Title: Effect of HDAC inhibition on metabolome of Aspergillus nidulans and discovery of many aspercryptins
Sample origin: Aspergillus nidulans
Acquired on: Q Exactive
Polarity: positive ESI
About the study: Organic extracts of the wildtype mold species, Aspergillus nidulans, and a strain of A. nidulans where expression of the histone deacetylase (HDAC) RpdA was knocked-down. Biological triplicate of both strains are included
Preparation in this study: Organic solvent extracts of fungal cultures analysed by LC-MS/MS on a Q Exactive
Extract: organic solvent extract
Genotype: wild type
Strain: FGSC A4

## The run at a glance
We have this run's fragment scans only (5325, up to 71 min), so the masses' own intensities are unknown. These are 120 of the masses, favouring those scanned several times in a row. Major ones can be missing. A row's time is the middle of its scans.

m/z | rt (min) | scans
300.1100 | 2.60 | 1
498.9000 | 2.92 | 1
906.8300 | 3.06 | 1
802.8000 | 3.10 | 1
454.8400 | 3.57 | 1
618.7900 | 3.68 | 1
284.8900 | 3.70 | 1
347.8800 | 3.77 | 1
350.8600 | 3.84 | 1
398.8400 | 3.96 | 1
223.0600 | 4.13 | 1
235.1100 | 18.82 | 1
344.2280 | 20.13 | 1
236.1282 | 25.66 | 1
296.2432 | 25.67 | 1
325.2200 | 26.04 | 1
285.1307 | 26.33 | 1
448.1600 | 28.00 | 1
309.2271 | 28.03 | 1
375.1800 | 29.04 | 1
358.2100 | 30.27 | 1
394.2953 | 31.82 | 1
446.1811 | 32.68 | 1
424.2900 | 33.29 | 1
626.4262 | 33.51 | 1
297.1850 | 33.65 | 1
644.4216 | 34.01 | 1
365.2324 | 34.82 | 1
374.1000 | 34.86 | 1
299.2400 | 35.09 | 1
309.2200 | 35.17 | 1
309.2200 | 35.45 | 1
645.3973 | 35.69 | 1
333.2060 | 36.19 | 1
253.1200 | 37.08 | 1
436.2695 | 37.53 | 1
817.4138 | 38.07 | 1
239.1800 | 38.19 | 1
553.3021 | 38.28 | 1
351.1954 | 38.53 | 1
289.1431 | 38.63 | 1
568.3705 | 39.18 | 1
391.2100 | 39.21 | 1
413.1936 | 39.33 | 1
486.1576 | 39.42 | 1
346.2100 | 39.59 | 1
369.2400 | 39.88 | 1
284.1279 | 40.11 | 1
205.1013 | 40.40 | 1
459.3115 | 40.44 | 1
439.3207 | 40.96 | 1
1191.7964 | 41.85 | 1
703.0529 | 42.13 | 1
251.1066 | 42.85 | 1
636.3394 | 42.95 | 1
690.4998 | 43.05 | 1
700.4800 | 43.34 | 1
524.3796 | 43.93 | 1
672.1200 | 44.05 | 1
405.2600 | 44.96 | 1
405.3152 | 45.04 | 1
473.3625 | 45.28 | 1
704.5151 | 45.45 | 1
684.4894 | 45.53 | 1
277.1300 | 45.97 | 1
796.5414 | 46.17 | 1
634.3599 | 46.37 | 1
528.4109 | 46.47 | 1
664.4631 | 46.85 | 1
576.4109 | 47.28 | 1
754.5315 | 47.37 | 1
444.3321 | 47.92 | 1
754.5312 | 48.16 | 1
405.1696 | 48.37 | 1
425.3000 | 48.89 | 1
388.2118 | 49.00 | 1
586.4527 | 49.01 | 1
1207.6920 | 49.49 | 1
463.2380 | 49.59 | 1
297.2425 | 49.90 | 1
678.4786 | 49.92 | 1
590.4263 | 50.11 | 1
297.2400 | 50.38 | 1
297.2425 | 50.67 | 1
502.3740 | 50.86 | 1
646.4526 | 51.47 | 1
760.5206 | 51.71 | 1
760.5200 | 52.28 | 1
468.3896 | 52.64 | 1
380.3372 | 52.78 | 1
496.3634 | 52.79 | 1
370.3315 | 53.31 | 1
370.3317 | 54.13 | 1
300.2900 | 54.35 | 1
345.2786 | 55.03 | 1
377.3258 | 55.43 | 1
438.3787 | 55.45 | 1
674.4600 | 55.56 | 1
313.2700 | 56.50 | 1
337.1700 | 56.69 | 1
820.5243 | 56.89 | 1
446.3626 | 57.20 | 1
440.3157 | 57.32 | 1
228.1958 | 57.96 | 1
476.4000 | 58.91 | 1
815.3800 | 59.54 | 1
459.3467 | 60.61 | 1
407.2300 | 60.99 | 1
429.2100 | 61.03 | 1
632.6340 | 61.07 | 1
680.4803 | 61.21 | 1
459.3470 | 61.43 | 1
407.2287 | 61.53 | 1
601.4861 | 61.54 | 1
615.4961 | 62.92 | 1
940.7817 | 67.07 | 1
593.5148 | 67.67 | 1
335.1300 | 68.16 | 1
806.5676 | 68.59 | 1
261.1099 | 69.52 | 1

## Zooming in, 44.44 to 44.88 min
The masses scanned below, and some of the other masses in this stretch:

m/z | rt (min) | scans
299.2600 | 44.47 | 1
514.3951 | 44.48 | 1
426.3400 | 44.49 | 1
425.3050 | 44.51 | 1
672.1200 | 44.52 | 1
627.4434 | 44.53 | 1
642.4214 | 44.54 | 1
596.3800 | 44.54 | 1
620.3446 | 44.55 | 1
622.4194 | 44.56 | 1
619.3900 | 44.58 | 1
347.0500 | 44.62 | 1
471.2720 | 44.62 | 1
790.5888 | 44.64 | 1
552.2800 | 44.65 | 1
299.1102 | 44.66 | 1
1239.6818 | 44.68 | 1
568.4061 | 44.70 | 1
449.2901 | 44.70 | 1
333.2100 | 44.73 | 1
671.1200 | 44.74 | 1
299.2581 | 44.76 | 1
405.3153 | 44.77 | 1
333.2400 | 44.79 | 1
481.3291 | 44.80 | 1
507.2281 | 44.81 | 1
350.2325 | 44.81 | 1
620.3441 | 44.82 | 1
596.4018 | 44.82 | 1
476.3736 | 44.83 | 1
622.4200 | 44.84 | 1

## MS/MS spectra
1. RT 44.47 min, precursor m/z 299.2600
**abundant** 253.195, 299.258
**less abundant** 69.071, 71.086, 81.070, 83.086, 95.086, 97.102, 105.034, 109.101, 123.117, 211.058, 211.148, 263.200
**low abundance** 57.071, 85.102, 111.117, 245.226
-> Fragments with one fitting formula: 123.117 C9H15+, 111.117 C8H15+, 109.101 C8H13+, 97.102 C7H13+, 95.086 C7H11+, 85.102 C6H13+, 83.086 C6H11+, 81.070 C6H9+, 71.086 C5H11+, 69.071 C5H9+.

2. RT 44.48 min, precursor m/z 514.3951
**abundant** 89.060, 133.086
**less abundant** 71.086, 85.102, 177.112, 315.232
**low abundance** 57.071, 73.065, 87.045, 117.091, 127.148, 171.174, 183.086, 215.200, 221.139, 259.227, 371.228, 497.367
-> Likely formula C25H52O9 ([M+NH4]+, ion C25H56NO9+). Confidence 0.93. Likely class: Organooxygen compounds.
Peaks:
  57.071 C4H9+
  71.086 C5H11+
  73.065 C4H9O+
  85.102 C6H13+
  87.045 C4H7O2+
  89.060 C4H9O2+
  117.091 C6H13O2+
  127.148 C9H19+
  133.086 C6H13O3+
  171.174 C11H23O+
  177.112 C8H17O4+
  183.086 C6H15O6+
  215.200 C13H27O2+
  259.227 C15H31O3+
  371.228 C16H35O9+
Possible structures for C25H52O9 [M+NH4]+ (probability):
  CCCCCCCCCOCCOCCOCCOCCOCCOCCOCCOCCO (0.46)
  CC(C)CCCCCCOCCOCCOCCOCCOCCOCCOCCOCCO (in silico) (0.03)
  something else (0.51)

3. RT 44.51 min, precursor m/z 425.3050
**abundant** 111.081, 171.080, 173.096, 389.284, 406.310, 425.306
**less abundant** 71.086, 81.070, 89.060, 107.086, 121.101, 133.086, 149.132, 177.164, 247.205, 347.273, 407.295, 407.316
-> The ion is C28H41O3+. Confidence 0.91.
Peaks:
  71.086 C5H11+
  81.070 C6H9+
  107.086 C8H11+
  111.081 C7H11O+
  121.101 C9H13+
  149.132 C11H17+
  171.080 C12H11O+
  173.096 C12H13O+
  177.164 C13H21+
  247.205 C17H27O+
  347.273 C26H35+ (loss of C2H6O3)
  389.284 C28H37O+ (loss of 2 H2O)
  407.295 C28H39O2+ (loss of H2O)
  425.306 precursor

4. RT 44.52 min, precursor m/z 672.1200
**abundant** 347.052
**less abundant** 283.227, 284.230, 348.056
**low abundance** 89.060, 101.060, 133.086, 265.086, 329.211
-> Fragments with one fitting formula: 101.060 C5H9O2+, 89.060 C4H9O2+.

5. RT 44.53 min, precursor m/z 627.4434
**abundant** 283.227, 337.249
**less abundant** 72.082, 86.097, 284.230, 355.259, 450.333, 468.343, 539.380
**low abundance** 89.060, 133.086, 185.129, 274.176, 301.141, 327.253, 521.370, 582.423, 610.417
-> Likely formula C31H55N5O7 ([M+NH4]+, ion C31H59N6O7+). Confidence 0.99. Likely class: Peptidomimetics.
Peaks:
  72.082 C4H10N+
  86.097 C5H12N+
  185.129 C9H17N2O2+
  274.176 C12H24N3O4+
  283.227 C17H31O3+
  327.253 C19H35O4+
  468.343 C25H46N3O5+
  521.370 C28H49N4O5+
  539.380 C28H51N4O6+ (loss of C3H8N2O)
  582.423 C30H56N5O6+ (loss of CH3NO)
  610.417 C31H56N5O7+ (loss of NH3)

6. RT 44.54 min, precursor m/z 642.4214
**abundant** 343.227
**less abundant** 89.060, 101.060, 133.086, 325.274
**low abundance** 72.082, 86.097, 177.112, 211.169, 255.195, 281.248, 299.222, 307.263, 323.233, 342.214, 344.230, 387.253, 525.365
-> Likely formula C34H56O10 ([M+NH4]+, ion C34H60NO10+). Confidence 0.92.
Peaks:
  101.060 C5H9O2+
  255.195 C15H27O3+
  299.222 C17H31O4+
  307.263 C20H35O2+
  325.274 C20H37O3+
  342.214 C14H32NO8+
  343.227 C22H31O3+

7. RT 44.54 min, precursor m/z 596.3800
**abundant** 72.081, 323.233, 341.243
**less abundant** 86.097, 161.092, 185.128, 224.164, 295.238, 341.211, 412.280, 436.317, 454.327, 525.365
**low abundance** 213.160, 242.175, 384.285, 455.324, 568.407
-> Fragments with one fitting formula: 161.092 C6H13N2O3+, 86.097 C5H12N+, 72.081 C4H10N+. Often a marker: 86.097 (leucine or isoleucine immonium); isomers are possible. Candidate ion formulas, none certain: C33H50N5O5+ 0.16.

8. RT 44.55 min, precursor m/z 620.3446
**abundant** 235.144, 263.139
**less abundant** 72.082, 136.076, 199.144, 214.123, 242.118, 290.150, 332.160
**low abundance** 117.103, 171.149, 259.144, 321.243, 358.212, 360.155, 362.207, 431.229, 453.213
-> Likely formula C34H45N5O6 ([M+H]+, ion C34H46N5O6+). Confidence 0.82. Likely class: Carboxylic acids and derivatives.
Peaks:
  72.082 C4H10N+
  117.103 C5H13N2O+
  136.076 C8H10NO+
  171.149 C9H19N2O+
  199.144 C10H19N2O2+
  214.123 C14H16NO+
  235.144 C13H19N2O2+
  242.118 C15H16NO2+
  259.144 C15H19N2O2+
  263.139 C14H19N2O3+
  290.150 C15H20N3O3+
  321.243 C20H33O3+
  332.160 C17H22N3O4+
  358.212 C20H28N3O3+
  360.155 C18H22N3O5+
  362.207 C19H28N3O4+
  431.229 C22H31N4O5+
  453.213 C24H29N4O5+
Possible structures for C34H45N5O6 [M+H]+ (probability):
  C=CC(C)(C)Nc1ccccc1C(=O)CC1NC(=O)C(C(C)C)NC(=O)C(C(C)C)NC(=O)C(Cc2ccc(O)cc2)NC1=O (in silico) (0.12)
  something else (0.88)

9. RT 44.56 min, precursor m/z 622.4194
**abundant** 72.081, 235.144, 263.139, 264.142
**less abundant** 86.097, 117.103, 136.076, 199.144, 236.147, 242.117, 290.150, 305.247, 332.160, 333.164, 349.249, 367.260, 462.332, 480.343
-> Ion formula probably C32H56N5O7+. This scan alone may not settle the call. Confidence 0.50.
Peaks:
  72.081 C4H10N+
  86.097 C5H12N+
  117.103 C5H13N2O+
  136.076 C8H10NO+
  199.144 C10H19N2O2+
  235.144 C13H19N2O2+
  242.117 C15H16NO2+
  263.139 C14H19N2O3+
  290.150 C15H20N3O3+
  332.160 C17H22N3O4+
  333.164 C26H21+
  349.249 C20H33N2O3+
  367.260 C20H35N2O4+
  462.332 C26H44N3O4+
  480.343 C26H46N3O5+

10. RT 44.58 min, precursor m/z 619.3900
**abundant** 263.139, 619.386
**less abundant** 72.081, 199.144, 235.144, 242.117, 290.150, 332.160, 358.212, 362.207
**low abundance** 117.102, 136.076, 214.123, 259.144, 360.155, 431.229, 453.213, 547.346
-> Fragments with one fitting formula: 136.076 C8H10NO+, 117.102 C5H13N2O+, 72.081 C4H10N+.

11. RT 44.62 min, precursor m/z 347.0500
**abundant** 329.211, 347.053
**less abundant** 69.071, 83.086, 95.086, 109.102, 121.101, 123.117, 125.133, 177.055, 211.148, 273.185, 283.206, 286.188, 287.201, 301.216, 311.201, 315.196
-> Fragments with one fitting formula: 125.133 C9H17+, 123.117 C9H15+, 121.101 C9H13+, 109.102 C8H13+, 95.086 C7H11+, 83.086 C6H11+, 69.071 C5H9+.

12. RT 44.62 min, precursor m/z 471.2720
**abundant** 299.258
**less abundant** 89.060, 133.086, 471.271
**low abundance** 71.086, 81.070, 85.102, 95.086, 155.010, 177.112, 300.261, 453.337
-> Candidate ion formulas, none certain: C21H44O9P+ 0.80; C26H40NaO6+ 0.12. If right, neutral C21H43O9P, [M+H]+. Under C21H44O9P+: assigned product ions: 299.258 C18H35O3+, 177.112 C8H17O4+, 133.086 C6H13O3+, 89.060 C4H9O2+, 85.102 C6H13+, 71.086 C5H11+.

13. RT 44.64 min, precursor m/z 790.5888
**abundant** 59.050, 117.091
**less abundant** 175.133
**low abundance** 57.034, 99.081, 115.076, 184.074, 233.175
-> Likely CC(O)COC(C)COC(C)COC(C)COC(C)COC(C)COC(C)COC(C)COC(C)COC(C)COC(C)COC(C)COC(C)CO (C39H80O14, [M+NH4]+). Confidence 0.77. Likely class: Organooxygen compounds.
Peaks:
  57.034 C3H5O+
  59.050 C3H7O+
  99.081 C6H11O+
  115.076 C6H11O2+
  117.091 C6H13O2+
  175.133 C9H19O3+
  233.175 C12H25O4+
Possible structures for C39H80O14 [M+NH4]+ (probability):
  CC(O)COC(C)COC(C)COC(C)COC(C)COC(C)COC(C)COC(C)COC(C)COC(C)COC(C)COC(C)COC(C)CO (0.77)
  something else (0.23)

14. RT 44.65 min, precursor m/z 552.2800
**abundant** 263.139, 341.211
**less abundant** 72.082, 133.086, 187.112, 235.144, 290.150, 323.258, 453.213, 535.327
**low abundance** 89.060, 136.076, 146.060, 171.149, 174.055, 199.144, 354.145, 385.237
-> Likely formula C29H37N5O6 ([M+H]+, ion C29H38N5O6+). Confidence 0.81. Likely class: Carboxylic acids and derivatives.
Peaks:
  72.082 C4H10N+
  136.076 C8H10NO+
  146.060 C9H8NO+
  171.149 C9H19N2O+
  174.055 C10H8NO2+
  187.112 C13H15O+
  199.144 C10H19N2O2+
  235.144 C13H19N2O2+
  263.139 C14H19N2O3+
  290.150 C15H20N3O3+
  354.145 C19H20N3O4+
  453.213 C24H29N4O5+ (loss of C5H9NO)

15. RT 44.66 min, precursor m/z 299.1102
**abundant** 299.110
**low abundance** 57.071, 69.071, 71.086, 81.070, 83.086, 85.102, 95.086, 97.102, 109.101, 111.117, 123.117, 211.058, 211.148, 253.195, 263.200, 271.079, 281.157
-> Ion formula probably C12H20NaO7+. This ion alone may not settle the call. Confidence 0.64.
Peaks:
  57.071 C4H9+
  69.071 C5H9+
  71.086 C5H11+
  81.070 C6H9+
  83.086 C6H11+
  85.102 C6H13+
  95.086 C7H11+
  97.102 C7H13+
  109.101 C8H13+
  111.117 C8H15+
  123.117 C9H15+
  211.058 C8H12NaO5+ (loss of C4H8O2)
  271.079 C10H16NaO7+ (loss of C2H4)
  299.110 precursor

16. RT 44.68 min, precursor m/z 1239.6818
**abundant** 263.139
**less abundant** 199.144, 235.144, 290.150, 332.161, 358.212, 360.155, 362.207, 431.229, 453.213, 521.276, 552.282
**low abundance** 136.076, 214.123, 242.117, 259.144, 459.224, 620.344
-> Ion formula probably C68H91N10O12+. This ion alone may not settle the call. Confidence 0.71.
Peaks:
  136.076 C8H10NO+
  199.144 C10H19N2O2+
  214.123 C14H16NO+
  235.144 C13H19N2O2+
  259.144 C15H19N2O2+
  332.161 C17H22N3O4+

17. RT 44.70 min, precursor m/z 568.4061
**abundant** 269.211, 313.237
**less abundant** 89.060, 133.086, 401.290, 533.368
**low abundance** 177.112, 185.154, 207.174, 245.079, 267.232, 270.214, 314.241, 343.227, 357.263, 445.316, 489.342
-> Ion formula probably C28H58NO10+. Confidence 0.69.
Peaks:
  89.060 C4H9O2+
  133.086 C6H13O3+
  177.112 C8H17O4+
  185.154 C11H21O2+
  267.232 C17H31O2+
  269.211 C16H29O3+
  533.368 C28H53O9+ (loss of H2O + NH3)

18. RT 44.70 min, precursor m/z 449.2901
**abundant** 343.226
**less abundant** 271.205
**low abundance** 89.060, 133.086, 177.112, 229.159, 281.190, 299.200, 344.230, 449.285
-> Likely formula C26H40O6 ([M+H]+, ion C26H41O6+).

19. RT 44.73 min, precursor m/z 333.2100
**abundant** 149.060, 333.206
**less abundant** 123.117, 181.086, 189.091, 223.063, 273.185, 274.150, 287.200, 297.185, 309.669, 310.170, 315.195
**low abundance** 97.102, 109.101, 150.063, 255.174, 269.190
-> Fragments with one fitting formula: 123.117 C9H15+, 109.101 C8H13+, 97.102 C7H13+.

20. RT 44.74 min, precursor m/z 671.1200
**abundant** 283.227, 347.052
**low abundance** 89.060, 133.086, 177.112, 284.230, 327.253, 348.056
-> Fragments with one fitting formula: 133.086 C6H13O3+, 89.060 C4H9O2+.

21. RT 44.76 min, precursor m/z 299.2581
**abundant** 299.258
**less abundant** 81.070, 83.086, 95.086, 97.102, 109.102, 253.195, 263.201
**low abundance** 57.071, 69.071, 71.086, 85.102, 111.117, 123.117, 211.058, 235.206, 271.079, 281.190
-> The ion is C18H35O3+. Confidence 1.00.
Peaks:
  57.071 C4H9+
  69.071 C5H9+
  71.086 C5H11+
  81.070 C6H9+
  83.086 C6H11+
  85.102 C6H13+
  95.086 C7H11+
  97.102 C7H13+
  109.102 C8H13+
  111.117 C8H15+
  123.117 C9H15+
  235.206 C16H27O+
  299.258 precursor
Possible structures (probability):
  FA 18:1+1O, CCCCCCCCC1OC1CCCCCCCC(=O)O as [M+H]+ (0.10)
  9,10-Dihydroxystearic acid, CCCCCCCCC(O)C(O)CCCCCCCC(=O)O as [M+H-H2O]+ (0.07)
  something else (0.83)

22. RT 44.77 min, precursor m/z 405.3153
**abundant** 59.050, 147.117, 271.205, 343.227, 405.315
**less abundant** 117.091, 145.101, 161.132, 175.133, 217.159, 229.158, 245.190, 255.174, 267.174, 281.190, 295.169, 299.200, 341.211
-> Ion formula probably C29H41O+. Confidence 0.65.
Peaks:
  59.050 C3H7O+
  145.101 C11H13+
  147.117 C11H15+
  161.132 C12H17+
  217.159 C15H21O+
  229.158 C16H21O+
  245.190 C17H25O+
  255.174 C18H23O+
  267.174 C19H23O+
  271.205 C19H27O+
  281.190 C20H25O+
  405.315 precursor

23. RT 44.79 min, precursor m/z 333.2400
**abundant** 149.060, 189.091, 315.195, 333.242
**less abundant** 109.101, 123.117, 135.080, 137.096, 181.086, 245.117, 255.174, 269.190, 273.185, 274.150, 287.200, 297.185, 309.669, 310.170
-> Fragments with one fitting formula: 137.096 C9H13O+, 123.117 C9H15+, 109.101 C8H13+.

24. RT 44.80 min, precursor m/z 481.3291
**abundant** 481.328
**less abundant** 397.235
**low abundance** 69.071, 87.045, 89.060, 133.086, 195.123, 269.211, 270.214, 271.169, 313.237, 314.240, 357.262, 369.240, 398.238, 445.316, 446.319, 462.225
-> Likely formula C29H46O4 ([M+Na]+, ion C29H46NaO4+). This ion alone may not settle the call. Confidence 0.90.
Peaks:
  87.045 C4H7O2+
  269.211 C16H29O3+
  313.237 C18H33O4+
  397.235 C23H34NaO4+ (loss of C6H12)
  481.328 precursor

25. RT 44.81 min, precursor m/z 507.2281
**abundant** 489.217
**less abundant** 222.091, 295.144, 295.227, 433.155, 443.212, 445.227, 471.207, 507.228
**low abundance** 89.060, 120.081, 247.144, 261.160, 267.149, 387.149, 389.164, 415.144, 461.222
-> Likely formula C32H30N2O4 ([M+H]+, ion C32H31N2O4+). Confidence 0.81.
Peaks:
  120.081 C8H10N+
  222.091 C15H12NO+
  247.144 C14H19N2O2+
  261.160 C15H21N2O2+
  267.149 C17H19N2O+
  295.144 C18H19N2O2+
  433.155 C28H21N2O3+ (loss of C4H10O)
  443.212 C31H27N2O+ (loss of CH2O2 + H2O)
  445.227 C31H29N2O+ (loss of CH2O3)
  461.222 C31H29N2O2+ (loss of CH2O2)
  471.207 C32H27N2O2+ (loss of 2 H2O)
  489.217 C32H29N2O3+ (loss of H2O)
  507.228 precursor

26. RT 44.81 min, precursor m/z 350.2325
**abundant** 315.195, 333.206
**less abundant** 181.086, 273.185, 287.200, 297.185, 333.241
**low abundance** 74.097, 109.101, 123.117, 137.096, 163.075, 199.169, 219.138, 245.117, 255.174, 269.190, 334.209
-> Likely formula C20H28O4 ([M+NH4]+, ion C20H32NO4+). Confidence 0.99.
Peaks:
  109.101 C8H13+
  123.117 C9H15+
  137.096 C9H13O+
  163.075 C10H11O2+
  181.086 C10H13O3+
  199.169 C12H23O2+
  219.138 C14H19O2+
  269.190 C19H25O+
  273.185 C18H25O2+ (loss of C2H7NO2)
  287.200 C19H27O2+ (loss of CH5NO2)
  297.185 C20H25O2+ (loss of 2 H2O + NH3)
  315.195 C20H27O3+ (loss of H2O + NH3)

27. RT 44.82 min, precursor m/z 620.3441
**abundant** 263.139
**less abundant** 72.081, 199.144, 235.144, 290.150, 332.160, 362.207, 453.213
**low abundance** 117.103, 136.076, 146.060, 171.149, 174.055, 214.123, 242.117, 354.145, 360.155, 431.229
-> Likely formula C34H45N5O6 ([M+H]+, ion C34H46N5O6+). Confidence 0.82. Likely class: Carboxylic acids and derivatives.
Peaks:
  72.081 C4H10N+
  117.103 C5H13N2O+
  136.076 C8H10NO+
  146.060 C9H8NO+
  171.149 C9H19N2O+
  174.055 C10H8NO2+
  199.144 C10H19N2O2+
  214.123 C14H16NO+
  235.144 C13H19N2O2+
  242.117 C15H16NO2+
  263.139 C14H19N2O3+
  290.150 C15H20N3O3+
  332.160 C17H22N3O4+
  354.145 C19H20N3O4+
  360.155 C18H22N3O5+
  362.207 C19H28N3O4+
  431.229 C22H31N4O5+
  453.213 C24H29N4O5+
Possible structures for C34H45N5O6 [M+H]+ (probability):
  C=CC(C)(C)Nc1ccccc1C(=O)CC1NC(=O)C(C(C)C)NC(=O)C(C(C)C)NC(=O)C(Cc2ccc(O)cc2)NC1=O (in silico) (0.12)
  something else (0.88)

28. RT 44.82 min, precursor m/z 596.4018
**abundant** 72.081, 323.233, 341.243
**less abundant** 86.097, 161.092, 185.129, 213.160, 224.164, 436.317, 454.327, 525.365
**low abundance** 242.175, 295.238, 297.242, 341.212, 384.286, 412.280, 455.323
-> Likely formula C30H53N5O7 ([M+H]+, ion C30H54N5O7+). Confidence 1.00. Likely class: Peptidomimetics.
Peaks:
  72.081 C4H10N+
  86.097 C5H12N+
  161.092 C6H13N2O3+
  185.129 C9H17N2O2+
  213.160 C11H21N2O2+
  224.164 C13H22NO2+
  242.175 C13H24NO3+
  295.238 C17H31N2O2+
  297.242 C18H33O3+
  384.286 C20H38N3O4+
  412.280 C21H38N3O5+
  436.317 C24H42N3O4+
  454.327 C24H44N3O5+
  455.323 C23H43N4O5+
  525.365 C27H49N4O6+ (loss of C3H5NO)

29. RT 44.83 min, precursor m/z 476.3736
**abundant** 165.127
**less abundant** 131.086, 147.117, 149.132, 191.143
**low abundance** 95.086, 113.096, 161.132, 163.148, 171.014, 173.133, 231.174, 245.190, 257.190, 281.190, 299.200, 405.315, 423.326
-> Likely formula C29H46O4 ([M+NH4]+, ion C29H50NO4+). Confidence 0.97.
Peaks:
  95.086 C7H11+
  113.096 C7H13O+
  131.086 C10H11+
  147.117 C11H15+
  149.132 C11H17+
  161.132 C12H17+
  163.148 C12H19+
  165.127 C11H17O+
  173.133 C13H17+
  191.143 C13H19O+
  231.174 C16H23O+
  245.190 C17H25O+
  257.190 C18H25O+
  405.315 C29H41O+
  423.326 C29H43O2+ (loss of 2 H2O + NH3)

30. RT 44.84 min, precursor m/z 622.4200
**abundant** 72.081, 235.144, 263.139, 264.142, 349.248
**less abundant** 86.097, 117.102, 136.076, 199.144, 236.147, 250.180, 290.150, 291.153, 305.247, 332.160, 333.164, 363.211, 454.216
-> Fragments with one fitting formula: 136.076 C8H10NO+, 117.102 C5H13N2O+, 86.097 C5H12N+, 72.081 C4H10N+. Often a marker: 136.076 (tyrosine immonium), 86.097 (leucine or isoleucine immonium); isomers are possible.

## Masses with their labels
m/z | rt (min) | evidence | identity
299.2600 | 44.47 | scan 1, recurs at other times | unlabelled (perhaps background, or a peak's tail)
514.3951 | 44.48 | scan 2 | probably C25H52O9 [M+NH4]+
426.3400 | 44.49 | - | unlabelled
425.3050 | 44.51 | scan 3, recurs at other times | C28H41O3+ (perhaps background, or a peak's tail)
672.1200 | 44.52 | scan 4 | unlabelled
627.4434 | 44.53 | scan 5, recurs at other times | probably C31H55N5O7 [M+NH4]+ (perhaps background, or a peak's tail)
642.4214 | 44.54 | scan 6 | probably C34H56O10 [M+NH4]+
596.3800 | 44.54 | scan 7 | unlabelled
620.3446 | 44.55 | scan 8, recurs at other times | probably C34H45N5O6 [M+H]+ (perhaps background, or a peak's tail)
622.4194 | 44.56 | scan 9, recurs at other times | tentatively C32H56N5O7+ (perhaps background, or a peak's tail)
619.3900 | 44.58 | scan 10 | unlabelled
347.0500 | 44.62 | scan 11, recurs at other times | unlabelled (perhaps background, or a peak's tail)
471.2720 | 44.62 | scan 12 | unlabelled
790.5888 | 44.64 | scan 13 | likely CC(O)COC(C)COC(C)COC(C)COC(C)COC(C)COC(C)COC(C)COC(C)COC(C)COC(C)COC(C)COC(C)CO, C39H80O14 [M+NH4]+, usually a lab contaminant
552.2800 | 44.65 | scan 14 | probably C29H37N5O6 [M+H]+
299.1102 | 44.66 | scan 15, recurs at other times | tentatively C12H20NaO7+ (perhaps background, or a peak's tail)
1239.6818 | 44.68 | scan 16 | tentatively C68H91N10O12+
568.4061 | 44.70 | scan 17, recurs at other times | tentatively C28H58NO10+ (perhaps background, or a peak's tail)
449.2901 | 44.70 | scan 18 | probably C26H40O6 [M+H]+
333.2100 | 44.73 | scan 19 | unlabelled
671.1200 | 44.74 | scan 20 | unlabelled
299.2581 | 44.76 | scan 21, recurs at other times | C18H35O3+ (perhaps background, or a peak's tail)
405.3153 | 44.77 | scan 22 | tentatively C29H41O+
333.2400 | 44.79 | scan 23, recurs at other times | unlabelled (perhaps background, or a peak's tail)
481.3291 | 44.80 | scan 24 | probably C29H46O4 [M+Na]+
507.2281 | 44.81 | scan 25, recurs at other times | probably C32H30N2O4 [M+H]+ (perhaps background, or a peak's tail)
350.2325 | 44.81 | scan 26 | probably C20H28O4 [M+NH4]+
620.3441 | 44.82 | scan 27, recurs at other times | probably C34H45N5O6 [M+H]+ (perhaps background, or a peak's tail)
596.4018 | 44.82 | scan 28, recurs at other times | probably C30H53N5O7 [M+H]+ (perhaps background, or a peak's tail)
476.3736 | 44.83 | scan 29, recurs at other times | probably C29H46O4 [M+NH4]+ (perhaps background, or a peak's tail)
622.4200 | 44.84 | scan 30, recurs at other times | unlabelled (perhaps background, or a peak's tail)